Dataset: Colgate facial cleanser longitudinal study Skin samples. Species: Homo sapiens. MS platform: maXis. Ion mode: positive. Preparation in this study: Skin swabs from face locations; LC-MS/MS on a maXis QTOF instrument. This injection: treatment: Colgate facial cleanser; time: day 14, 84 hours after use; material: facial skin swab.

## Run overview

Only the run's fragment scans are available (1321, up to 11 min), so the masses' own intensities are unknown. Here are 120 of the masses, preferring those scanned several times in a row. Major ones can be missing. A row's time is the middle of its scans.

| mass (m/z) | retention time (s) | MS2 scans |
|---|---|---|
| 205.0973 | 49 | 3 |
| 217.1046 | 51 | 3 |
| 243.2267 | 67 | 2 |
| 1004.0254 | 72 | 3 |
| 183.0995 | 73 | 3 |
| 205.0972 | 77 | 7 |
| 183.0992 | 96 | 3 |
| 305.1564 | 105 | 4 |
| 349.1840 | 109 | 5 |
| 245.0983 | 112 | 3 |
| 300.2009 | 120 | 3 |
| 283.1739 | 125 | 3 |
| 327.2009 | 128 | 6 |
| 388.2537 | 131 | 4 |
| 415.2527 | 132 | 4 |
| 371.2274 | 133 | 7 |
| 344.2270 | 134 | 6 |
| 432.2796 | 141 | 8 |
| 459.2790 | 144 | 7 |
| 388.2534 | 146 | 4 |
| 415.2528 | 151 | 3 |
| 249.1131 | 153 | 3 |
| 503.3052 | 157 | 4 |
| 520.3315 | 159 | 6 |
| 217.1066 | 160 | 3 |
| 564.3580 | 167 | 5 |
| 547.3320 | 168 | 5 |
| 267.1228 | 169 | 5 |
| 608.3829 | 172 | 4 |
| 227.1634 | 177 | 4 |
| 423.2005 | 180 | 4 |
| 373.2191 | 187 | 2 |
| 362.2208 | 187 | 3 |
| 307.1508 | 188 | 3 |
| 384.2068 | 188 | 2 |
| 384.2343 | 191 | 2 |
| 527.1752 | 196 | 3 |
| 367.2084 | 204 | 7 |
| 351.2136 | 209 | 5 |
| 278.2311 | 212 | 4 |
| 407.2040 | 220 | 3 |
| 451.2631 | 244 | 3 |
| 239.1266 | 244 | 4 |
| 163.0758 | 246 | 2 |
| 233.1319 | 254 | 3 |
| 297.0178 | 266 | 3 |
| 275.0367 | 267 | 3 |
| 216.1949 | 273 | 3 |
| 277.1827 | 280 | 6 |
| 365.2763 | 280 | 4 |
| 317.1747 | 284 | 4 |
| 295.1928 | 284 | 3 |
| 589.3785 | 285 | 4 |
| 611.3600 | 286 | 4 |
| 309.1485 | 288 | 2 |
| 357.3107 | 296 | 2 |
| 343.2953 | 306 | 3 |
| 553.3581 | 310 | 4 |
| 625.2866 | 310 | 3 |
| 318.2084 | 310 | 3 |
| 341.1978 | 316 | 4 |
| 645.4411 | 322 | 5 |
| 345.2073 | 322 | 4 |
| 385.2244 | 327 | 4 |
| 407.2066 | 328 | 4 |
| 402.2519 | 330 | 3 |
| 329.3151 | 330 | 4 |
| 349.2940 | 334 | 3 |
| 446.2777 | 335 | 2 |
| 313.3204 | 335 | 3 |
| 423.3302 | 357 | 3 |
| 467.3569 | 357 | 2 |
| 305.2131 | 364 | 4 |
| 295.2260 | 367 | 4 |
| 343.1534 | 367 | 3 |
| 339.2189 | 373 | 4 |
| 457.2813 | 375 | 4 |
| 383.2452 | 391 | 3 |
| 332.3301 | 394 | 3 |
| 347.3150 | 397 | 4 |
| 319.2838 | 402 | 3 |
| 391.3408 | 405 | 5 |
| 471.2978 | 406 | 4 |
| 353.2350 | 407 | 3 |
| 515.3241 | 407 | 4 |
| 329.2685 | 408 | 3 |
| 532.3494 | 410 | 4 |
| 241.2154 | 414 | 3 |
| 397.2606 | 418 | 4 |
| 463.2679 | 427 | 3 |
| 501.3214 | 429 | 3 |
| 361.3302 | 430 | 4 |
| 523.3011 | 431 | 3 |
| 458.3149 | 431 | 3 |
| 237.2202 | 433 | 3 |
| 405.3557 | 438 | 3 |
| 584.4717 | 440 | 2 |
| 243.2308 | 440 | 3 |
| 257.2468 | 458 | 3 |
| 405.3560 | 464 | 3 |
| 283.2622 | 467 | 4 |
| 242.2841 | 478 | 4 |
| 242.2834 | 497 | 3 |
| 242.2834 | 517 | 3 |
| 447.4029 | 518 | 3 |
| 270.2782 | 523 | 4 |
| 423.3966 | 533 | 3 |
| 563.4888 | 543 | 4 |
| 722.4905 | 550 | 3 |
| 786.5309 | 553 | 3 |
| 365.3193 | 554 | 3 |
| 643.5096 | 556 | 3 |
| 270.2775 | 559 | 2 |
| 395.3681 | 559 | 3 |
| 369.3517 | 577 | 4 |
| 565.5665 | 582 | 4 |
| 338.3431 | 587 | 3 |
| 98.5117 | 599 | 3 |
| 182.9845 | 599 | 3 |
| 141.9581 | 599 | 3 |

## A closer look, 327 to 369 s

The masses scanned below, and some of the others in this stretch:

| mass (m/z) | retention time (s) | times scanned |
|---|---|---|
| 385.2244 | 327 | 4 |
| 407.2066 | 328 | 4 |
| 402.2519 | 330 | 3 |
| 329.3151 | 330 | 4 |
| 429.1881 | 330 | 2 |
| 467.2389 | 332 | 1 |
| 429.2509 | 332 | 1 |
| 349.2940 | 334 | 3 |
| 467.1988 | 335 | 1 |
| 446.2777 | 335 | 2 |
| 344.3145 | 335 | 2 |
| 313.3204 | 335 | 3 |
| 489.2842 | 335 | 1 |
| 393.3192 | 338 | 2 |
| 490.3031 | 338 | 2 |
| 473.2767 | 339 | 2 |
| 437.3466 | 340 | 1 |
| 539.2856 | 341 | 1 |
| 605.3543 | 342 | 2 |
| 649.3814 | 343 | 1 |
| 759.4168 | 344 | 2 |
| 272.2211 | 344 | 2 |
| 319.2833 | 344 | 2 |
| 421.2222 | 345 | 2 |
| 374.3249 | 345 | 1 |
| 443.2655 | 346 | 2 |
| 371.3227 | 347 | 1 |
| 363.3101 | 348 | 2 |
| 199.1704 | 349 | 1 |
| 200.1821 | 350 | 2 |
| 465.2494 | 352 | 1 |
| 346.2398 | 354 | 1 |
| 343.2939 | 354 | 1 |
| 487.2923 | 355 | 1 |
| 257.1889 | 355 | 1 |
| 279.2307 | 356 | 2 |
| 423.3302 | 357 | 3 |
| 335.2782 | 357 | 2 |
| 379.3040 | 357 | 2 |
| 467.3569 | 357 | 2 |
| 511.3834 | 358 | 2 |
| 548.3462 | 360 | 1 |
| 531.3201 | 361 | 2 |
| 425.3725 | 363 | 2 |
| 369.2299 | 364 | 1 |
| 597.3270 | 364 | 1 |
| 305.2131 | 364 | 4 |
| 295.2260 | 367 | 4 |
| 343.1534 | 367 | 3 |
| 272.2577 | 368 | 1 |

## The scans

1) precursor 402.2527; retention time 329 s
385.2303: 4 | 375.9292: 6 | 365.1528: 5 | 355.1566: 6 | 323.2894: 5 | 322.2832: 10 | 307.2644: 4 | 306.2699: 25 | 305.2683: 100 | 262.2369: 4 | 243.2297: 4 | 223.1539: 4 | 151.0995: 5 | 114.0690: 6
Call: C17H40NO7S+; most likely C17H36O7S as [M+NH4]+. No structure assigned. This scan alone may not settle the call. Estimated probability 0.80.
Peak formulas, by exact mass: 223.1539 C10H23O5+; 243.2297 C15H31O2+; 262.2369 C14H32NO3+; 305.2683 C17H37O4+ (loss of H3NO3S)
Candidates for C17H36O7S [M+NH4]+, with the chance of each: 2-[2-(2-undecoxyethoxy)ethoxy]ethyl hydrogen sulfate, CCCCCCCCCCCOCCOCCOCCOS(=O)(=O)O: 0.34; none of these: 0.66

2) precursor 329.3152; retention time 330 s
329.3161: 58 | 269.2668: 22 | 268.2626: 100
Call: The ion is C19H41N2O2+. Estimated probability 0.93.
Peak formulas, by exact mass: 268.2626 C17H34NO+ (loss of C2H7NO); 329.3161 precursor

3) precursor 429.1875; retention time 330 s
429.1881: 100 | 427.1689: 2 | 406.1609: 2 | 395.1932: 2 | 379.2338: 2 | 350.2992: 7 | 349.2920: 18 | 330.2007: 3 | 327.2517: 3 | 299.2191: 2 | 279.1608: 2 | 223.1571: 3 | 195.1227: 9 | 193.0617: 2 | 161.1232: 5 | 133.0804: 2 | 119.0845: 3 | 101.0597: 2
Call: Elutes with scan 1, and the two masses fit one molecule, C17H36O7S, as [M+NH4]+ there and [M+2Na-H]+ here. From this scan alone: Tentative composition C22H30NaO7+. This scan alone may not settle the call.

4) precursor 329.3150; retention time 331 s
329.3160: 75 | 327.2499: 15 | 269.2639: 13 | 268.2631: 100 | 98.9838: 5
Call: C19H41N2O2+; most likely C19H40N2O2 as [M+H]+. No structure assigned. This scan alone may not settle the call. Estimated probability 0.90.
Peak formulas, by exact mass: 268.2631 C17H34NO+ (loss of C2H7NO); 329.3160 precursor
Candidates for C19H40N2O2 [M+H]+, with the chance of each: N,N-dimethyl-3-(tetradecanoylamino)propan-1-amine oxide, CCCCCCCCCCCCCC(=O)NCCC[N+](C)(C)[O-]: 0.42; none of these: 0.58

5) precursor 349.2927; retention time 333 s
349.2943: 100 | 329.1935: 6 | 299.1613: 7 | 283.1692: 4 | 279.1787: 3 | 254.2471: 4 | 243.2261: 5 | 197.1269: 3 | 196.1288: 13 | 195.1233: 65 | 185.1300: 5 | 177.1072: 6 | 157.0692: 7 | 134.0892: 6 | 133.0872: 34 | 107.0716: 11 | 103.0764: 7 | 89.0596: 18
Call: C19H41O5+; most likely C19H40O5 as [M+H]+. No structure assigned. This scan alone may not settle the call. Estimated probability 0.88.
Peak formulas, by exact mass: 103.0764 C5H11O2+; 195.1233 C8H19O5+; 349.2943 precursor
Candidates for C19H40O5 [M+H]+, with the chance of each: 2-[2-[2-(2-undecoxyethoxy)ethoxy]ethoxy]ethanol, CCCCCCCCCCCOCCOCCOCCOCCO: 0.31; 2-[2-[2-[2-(2-methyldecoxy)ethoxy]ethoxy]ethoxy]ethanol, CCCCCCCCC(C)COCCOCCOCCOCCO: 0.03; none of these: 0.66

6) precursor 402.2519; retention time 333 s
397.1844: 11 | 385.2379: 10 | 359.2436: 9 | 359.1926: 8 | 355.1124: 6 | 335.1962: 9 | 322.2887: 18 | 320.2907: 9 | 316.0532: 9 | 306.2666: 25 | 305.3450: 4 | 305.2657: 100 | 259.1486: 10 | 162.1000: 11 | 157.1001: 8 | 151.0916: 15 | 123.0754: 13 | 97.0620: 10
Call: C17H40NO7S+; most likely C17H36O7S as [M+NH4]+. No structure assigned. This scan alone may not settle the call. Estimated probability 0.80.
Peak formulas, by exact mass: 157.1001 C12H13+; 305.2657 C17H37O4+ (loss of H3NO3S)
Candidates for C17H36O7S [M+NH4]+, with the chance of each: 2-[2-(2-undecoxyethoxy)ethoxy]ethyl hydrogen sulfate, CCCCCCCCCCCOCCOCCOCCOS(=O)(=O)O: 0.34; none of these: 0.66

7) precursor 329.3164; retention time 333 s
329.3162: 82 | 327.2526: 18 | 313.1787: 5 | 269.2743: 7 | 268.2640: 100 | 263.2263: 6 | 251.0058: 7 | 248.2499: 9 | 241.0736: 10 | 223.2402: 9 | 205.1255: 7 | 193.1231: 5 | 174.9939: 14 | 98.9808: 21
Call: C19H41N2O2+; most likely C19H40N2O2 as [M+H]+. No structure assigned. This scan alone may not settle the call. Estimated probability 0.90.
Peak formulas, by exact mass: 223.2402 C16H31+; 268.2640 C17H34NO+ (loss of C2H7NO); 329.3162 precursor
Candidates for C19H40N2O2 [M+H]+, with the chance of each: N,N-dimethyl-3-(tetradecanoylamino)propan-1-amine oxide, CCCCCCCCCCCCCC(=O)NCCC[N+](C)(C)[O-]: 0.42; none of these: 0.58

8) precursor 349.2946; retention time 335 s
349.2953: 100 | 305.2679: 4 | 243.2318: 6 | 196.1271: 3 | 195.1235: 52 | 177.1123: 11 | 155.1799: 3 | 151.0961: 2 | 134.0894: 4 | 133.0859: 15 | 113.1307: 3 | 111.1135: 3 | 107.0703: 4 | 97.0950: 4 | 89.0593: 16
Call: C19H41O5+; most likely C19H40O5 as [M+H]+. No structure assigned. Estimated probability 0.94. Class: Organooxygen compounds.
Peak formulas, by exact mass: 107.0703 C4H11O3+; 151.0961 C6H15O4+; 155.1799 C11H23+; 195.1235 C8H19O5+; 243.2318 C15H31O2+; 305.2679 C17H37O4+ (loss of C2H4O); 349.2953 precursor
Candidates for C19H40O5 [M+H]+, with the chance of each: 2-[2-[2-(2-undecoxyethoxy)ethoxy]ethoxy]ethanol, CCCCCCCCCCCOCCOCCOCCOCCO: 0.07; 2-[2-[2-(2-undecan-2-yloxyethoxy)ethoxy]ethoxy]ethanol, CCCCCCCCCC(C)OCCOCCOCCOCCO: 0.06; none of these: 0.87

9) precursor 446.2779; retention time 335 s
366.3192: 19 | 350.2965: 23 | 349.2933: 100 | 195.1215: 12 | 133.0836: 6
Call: [M+NH4]+ of C19H40O8S; a weak lead is CCCCCCCCCCCOCCOCCOCCOCCOS(=O)(=O)O or something close to it. Estimated probability 0.60. Class: Organic sulfuric acids and derivatives.
Peak formulas, by exact mass: 349.2933 C19H41O5+ (loss of H3NO3S)

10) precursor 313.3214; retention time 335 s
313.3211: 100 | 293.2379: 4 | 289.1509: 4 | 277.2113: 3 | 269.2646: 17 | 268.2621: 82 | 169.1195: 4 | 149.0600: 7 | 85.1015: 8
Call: C19H41N2O+; most likely C19H40N2O as [M+H]+. No structure assigned. This scan alone may not settle the call. Estimated probability 0.81.
Peak formulas, by exact mass: 85.1015 C6H13+; 268.2621 C17H34NO+ (loss of C2H7N); 313.3211 precursor
Candidates for C19H40N2O [M+H]+, with the chance of each: N-[3-(dimethylamino)propyl]tetradecanamide, CCCCCCCCCCCCCC(=O)NCCCN(C)C: 0.11; none of these: 0.89

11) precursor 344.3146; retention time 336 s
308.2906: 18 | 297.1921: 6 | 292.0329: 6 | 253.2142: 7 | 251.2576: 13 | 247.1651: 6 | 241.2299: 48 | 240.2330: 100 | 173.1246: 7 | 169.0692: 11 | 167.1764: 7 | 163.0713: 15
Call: The ion is C20H42NO3+.

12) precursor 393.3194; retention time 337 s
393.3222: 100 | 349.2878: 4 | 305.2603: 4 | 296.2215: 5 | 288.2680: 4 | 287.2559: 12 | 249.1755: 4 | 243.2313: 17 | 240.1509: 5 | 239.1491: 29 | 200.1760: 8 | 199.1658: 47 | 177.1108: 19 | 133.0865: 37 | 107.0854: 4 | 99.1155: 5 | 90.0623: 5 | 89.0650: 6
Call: C21H45O6+; most likely C21H44O6 as [M+H]+. No structure assigned. This scan alone may not settle the call. Estimated probability 0.88.
Peak formulas, by exact mass: 99.1155 C7H15+; 107.0854 C8H11+; 239.1491 C10H23O6+; 243.2313 C15H31O2+; 287.2559 C17H35O3+; 393.3222 precursor
Candidates for C21H44O6 [M+H]+, with the chance of each: 2-[2-[2-[2-(2-undecoxyethoxy)ethoxy]ethoxy]ethoxy]ethanol, CCCCCCCCCCCOCCOCCOCCOCCOCCO: 0.31; CCCCCCCC(C)CCOCCOCCOCCOCCOCCO: 0.07; CCCCCCC(C)CCCOCCOCCOCCOCCOCCO: 0.04; CCCC(C)CCCCCCOCCOCCOCCOCCOCCO: 0.04; none of these: 0.54

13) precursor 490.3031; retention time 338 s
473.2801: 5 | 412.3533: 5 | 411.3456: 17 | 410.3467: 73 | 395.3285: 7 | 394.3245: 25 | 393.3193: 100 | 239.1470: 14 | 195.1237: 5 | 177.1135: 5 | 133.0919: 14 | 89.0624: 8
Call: C21H48NO9S+; most likely C21H44O9S as [M+NH4]+. No structure assigned. Estimated probability 0.92. Class: Organic sulfuric acids and derivatives.
Peak formulas, by exact mass: 195.1237 C8H19O5+; 393.3193 C21H45O6+ (loss of H3NO3S); 473.2801 C21H45O9S+ (loss of NH3)
Candidates for C21H44O9S [M+NH4]+, with the chance of each: CCCCCCCCCCCOCCOCCOCCOCCOCCOS(=O)(=O)O (in silico): 0.17; none of these: 0.83

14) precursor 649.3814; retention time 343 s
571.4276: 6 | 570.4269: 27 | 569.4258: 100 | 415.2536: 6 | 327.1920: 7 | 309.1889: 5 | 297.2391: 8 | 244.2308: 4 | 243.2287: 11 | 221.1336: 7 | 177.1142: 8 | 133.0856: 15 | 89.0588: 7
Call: C29H61O13S+; most likely C29H60O13S as [M+H]+. No structure assigned. Estimated probability 0.82. Class: Organic sulfuric acids and derivatives.
Peak formulas, by exact mass: 89.0588 C4H9O2+; 133.0856 C6H13O3+; 221.1336 C17H17+; 415.2536 C18H39O10+; 569.4258 C29H61O10+ (loss of SO3)
Candidates for C29H60O13S [M+H]+, with the chance of each: CCCCCCCCCCCOCCOCCOCCOCCOCCOCCOCCOCCOCCOS(=O)(=O)O (in silico): 0.19; none of these: 0.81

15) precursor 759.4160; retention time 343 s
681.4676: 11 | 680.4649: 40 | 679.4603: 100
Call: C33H68NaO15S+; most likely C33H68O15S as [M+Na]+. No structure assigned. Another ion of the same compound would help confirm this. Estimated probability 0.81.
Peak formulas, by exact mass: 679.4603 C33H68NaO12+ (loss of SO3)

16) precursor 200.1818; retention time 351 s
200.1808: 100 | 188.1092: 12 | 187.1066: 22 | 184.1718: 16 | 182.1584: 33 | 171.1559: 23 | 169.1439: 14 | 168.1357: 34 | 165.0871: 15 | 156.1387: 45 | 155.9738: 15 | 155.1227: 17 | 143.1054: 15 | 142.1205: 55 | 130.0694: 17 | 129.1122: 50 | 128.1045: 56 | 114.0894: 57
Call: No confident match or formula.

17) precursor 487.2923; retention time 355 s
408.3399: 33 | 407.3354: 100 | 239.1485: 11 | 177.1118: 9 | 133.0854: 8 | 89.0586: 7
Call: Likely C12-alkyl-5-ethoxy-sulfate, CCCCCCCCCCCCOCCOCCOCCOCCOCCOS(=O)(=O)O or a close isomer (C22H46O9S, [M+H]+). Estimated probability 0.74. Class: Organic sulfuric acids and derivatives.
Peak formulas, by exact mass: 89.0586 C4H9O2+; 133.0854 C6H13O3+; 177.1118 C8H17O4+; 239.1485 C10H23O6+; 407.3354 C22H47O6+ (loss of SO3)

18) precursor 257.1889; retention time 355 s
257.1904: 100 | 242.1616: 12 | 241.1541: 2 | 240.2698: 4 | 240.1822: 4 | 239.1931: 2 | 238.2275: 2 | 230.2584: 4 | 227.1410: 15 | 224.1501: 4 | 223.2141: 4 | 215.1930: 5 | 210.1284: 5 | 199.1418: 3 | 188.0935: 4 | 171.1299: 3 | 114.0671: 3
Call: The ion is C18H25O+. This scan alone may not settle the call.

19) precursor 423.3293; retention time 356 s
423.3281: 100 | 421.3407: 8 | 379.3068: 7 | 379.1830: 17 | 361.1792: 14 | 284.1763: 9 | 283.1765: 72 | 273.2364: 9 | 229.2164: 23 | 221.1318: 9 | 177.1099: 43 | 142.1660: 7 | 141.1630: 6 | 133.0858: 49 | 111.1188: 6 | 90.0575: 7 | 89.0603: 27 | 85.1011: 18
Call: Tentative composition C22H47O7+. Estimated probability 0.58.
Peak formulas, by exact mass: 85.1011 C6H13+; 89.0603 C4H9O2+; 133.0858 C6H13O3+; 141.1630 C10H21+; 229.2164 C14H29O2+; 283.1765 C12H27O7+; 379.3068 C20H43O6+ (loss of C2H4O); 423.3281 precursor

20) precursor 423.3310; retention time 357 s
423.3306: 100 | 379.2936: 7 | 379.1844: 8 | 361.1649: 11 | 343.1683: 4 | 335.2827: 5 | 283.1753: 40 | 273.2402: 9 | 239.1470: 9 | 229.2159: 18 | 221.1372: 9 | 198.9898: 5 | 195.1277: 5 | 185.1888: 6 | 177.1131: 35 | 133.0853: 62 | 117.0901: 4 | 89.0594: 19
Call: C22H47O7+; most likely C22H46O7 as [M+H]+. No structure assigned. Estimated probability 0.95. Class: Organooxygen compounds.
Peak formulas, by exact mass: 89.0594 C4H9O2+; 117.0901 C6H13O2+; 133.0853 C6H13O3+; 177.1131 C8H17O4+; 185.1888 C12H25O+; 221.1372 C10H21O5+; 229.2159 C14H29O2+; 239.1470 C10H23O6+; 273.2402 C16H33O3+; 283.1753 C12H27O7+; 423.3306 precursor
Candidates for C22H46O7 [M+H]+, with the chance of each: CCCCCCCCCCOCCOCCOCCOCCOCCOCCO: 0.47; CC(C)CCCCCCCOCCOCCOCCOCCOCCOCCO: 0.04; CCCCCC(CCC)COCCOCCOCCOCCOCCOCCO: 0.04; none of these: 0.45

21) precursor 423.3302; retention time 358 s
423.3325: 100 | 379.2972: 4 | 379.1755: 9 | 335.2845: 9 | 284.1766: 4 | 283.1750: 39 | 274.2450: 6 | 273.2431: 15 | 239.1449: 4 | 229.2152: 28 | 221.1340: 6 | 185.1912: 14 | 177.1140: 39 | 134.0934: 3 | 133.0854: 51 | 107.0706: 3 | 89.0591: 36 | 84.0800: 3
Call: C22H47O7+; most likely C22H46O7 as [M+H]+. No structure assigned. Estimated probability 0.95. Class: Organooxygen compounds.
Peak formulas, by exact mass: 89.0591 C4H9O2+; 107.0706 C4H11O3+; 133.0854 C6H13O3+; 185.1912 C12H25O+; 229.2152 C14H29O2+; 273.2431 C16H33O3+; 283.1750 C12H27O7+; 423.3325 precursor
Candidates for C22H46O7 [M+H]+, with the chance of each: CCCCCCCCCCOCCOCCOCCOCCOCCOCCO: 0.47; CC(C)CCCCCCCOCCOCCOCCOCCOCCOCCO: 0.04; CCCCCC(CCC)COCCOCCOCCOCCOCCOCCO: 0.04; none of these: 0.45

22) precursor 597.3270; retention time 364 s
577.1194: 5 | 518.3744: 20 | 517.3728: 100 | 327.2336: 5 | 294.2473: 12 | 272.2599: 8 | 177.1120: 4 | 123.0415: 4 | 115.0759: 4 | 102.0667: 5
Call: [M+Na]+ of C26H54O11S; a weak lead is CCCCCCCCCCCCOCCOCCOCCOCCOCCOCCOCCOS(=O)(=O)O or something close to it. Another ion of the same compound would help confirm this. Estimated probability 0.61.
Peak formulas, by exact mass: 115.0759 C6H11O2+; 177.1120 C8H17O4+; 517.3728 C26H54NaO8+ (loss of SO3)

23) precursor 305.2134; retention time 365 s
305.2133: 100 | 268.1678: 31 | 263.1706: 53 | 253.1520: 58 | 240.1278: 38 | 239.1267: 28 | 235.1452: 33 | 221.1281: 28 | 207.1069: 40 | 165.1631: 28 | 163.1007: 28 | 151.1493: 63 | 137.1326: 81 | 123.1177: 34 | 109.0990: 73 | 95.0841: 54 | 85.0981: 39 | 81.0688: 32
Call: Low-mass fragments fit 137.1326 C10H17+, 123.1177 C9H15+.

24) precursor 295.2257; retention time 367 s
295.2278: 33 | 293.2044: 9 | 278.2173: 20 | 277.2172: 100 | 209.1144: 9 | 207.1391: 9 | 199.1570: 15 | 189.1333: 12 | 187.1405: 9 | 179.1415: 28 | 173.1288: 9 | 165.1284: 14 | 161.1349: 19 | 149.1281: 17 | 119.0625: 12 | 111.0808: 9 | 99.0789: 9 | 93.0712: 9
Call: The ion is C18H31O3+. Estimated probability 1.00.
Peak formulas, by exact mass: 111.0808 C7H11O+; 165.1284 C11H17O+; 179.1415 C12H19O+; 207.1391 C13H19O2+ (loss of C5H12O); 277.2172 C18H29O2+ (loss of H2O); 295.2278 precursor

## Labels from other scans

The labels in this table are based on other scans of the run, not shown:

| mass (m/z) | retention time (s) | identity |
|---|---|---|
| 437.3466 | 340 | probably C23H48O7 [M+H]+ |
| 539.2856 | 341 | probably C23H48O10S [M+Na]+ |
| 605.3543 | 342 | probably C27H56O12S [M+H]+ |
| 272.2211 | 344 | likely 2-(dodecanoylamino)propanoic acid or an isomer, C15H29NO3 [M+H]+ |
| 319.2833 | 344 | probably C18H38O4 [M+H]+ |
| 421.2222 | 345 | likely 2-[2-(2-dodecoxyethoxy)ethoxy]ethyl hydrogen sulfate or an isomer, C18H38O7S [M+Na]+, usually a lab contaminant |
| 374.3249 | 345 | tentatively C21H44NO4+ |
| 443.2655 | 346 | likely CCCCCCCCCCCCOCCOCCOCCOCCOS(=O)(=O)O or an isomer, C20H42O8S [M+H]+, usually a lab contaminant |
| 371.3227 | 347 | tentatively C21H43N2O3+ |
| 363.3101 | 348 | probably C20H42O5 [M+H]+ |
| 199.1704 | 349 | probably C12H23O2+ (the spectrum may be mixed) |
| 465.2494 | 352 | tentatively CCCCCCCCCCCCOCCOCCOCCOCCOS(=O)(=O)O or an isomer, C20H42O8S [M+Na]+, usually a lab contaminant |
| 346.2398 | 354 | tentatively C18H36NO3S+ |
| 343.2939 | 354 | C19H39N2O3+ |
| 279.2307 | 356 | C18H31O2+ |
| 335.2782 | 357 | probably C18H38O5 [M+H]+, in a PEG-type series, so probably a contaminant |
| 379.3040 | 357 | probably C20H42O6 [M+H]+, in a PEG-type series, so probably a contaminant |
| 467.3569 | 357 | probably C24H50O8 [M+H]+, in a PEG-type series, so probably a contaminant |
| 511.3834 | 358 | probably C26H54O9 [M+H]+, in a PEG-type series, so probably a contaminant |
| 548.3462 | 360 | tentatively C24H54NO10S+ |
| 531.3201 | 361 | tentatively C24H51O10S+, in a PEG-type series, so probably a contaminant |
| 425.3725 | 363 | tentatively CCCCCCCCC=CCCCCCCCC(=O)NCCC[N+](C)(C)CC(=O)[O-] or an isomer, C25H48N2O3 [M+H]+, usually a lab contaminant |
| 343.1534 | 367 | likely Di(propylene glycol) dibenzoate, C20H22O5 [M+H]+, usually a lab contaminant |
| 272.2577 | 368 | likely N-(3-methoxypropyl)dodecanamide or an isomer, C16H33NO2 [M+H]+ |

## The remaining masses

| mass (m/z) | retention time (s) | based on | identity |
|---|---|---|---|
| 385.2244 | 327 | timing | probably [M+H]+ of the molecule that gives 402.2519 (C17H36O7S) |
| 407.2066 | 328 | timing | probably [M+Na]+ of the molecule that gives 402.2519 (C17H36O7S) |
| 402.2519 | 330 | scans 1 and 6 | probably C17H36O7S [M+NH4]+ |
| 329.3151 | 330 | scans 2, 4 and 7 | probably C19H40N2O2 [M+H]+ |
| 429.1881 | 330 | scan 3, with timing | tentatively C22H30NaO7+, though it may just be [M+2Na-H]+ of the molecule that gives 402.2519 (C17H36O7S) |
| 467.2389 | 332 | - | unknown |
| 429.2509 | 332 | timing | probably [M+H]+ of the molecule that gives 446.2777 (tentatively CCCCCCCCCCCOCCOCCOCCOCCOS(=O)(=O)O or an isomer), usually a lab contaminant |
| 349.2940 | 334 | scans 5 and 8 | probably C19H40O5 [M+H]+ |
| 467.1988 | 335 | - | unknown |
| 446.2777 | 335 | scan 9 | tentatively CCCCCCCCCCCOCCOCCOCCOCCOS(=O)(=O)O or an isomer, C19H40O8S [M+NH4]+, usually a lab contaminant |
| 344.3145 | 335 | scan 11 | probably C20H42NO3+ |
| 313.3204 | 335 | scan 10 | probably C19H40N2O [M+H]+ |
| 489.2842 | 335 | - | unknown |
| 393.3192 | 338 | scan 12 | probably C21H44O6 [M+H]+ |
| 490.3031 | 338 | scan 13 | probably C21H44O9S [M+NH4]+ |
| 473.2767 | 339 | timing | probably [M+H]+ of the molecule that gives 490.3031 (C21H44O9S) |
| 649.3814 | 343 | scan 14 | probably C29H60O13S [M+H]+ |
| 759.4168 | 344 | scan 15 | probably C33H68O15S [M+Na]+ |
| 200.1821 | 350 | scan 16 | unknown |
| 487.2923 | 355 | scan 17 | likely C12-alkyl-5-ethoxy-sulfate or an isomer, C22H46O9S [M+H]+, usually a lab contaminant |
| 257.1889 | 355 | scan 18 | probably C18H25O+ |
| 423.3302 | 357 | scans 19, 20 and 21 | probably C22H46O7 [M+H]+, in a PEG-type series, so probably a contaminant |
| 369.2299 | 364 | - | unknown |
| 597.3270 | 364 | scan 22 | tentatively CCCCCCCCCCCCOCCOCCOCCOCCOCCOCCOCCOS(=O)(=O)O or an isomer, C26H54O11S [M+Na]+, usually a lab contaminant |
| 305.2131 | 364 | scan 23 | unknown |
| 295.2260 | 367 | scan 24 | C18H31O3+ |

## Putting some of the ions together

- At 330 s, 3 masses probably come from one molecule, C17H36O7S: 402.2519 [M+NH4]+, 385.2244 [M+H]+ and 407.2066 [M+Na]+.
- At 335 s, 2 masses probably come from one molecule, tentatively CCCCCCCCCCCOCCOCCOCCOCCOS(=O)(=O)O or an isomer (C19H40O8S), usually a lab contaminant: 446.2777 [M+NH4]+ and 429.2509 [M+H]+.
- At 338 s, 2 masses probably come from one molecule, C21H44O9S: 490.3031 [M+NH4]+ and 473.2767 [M+H]+.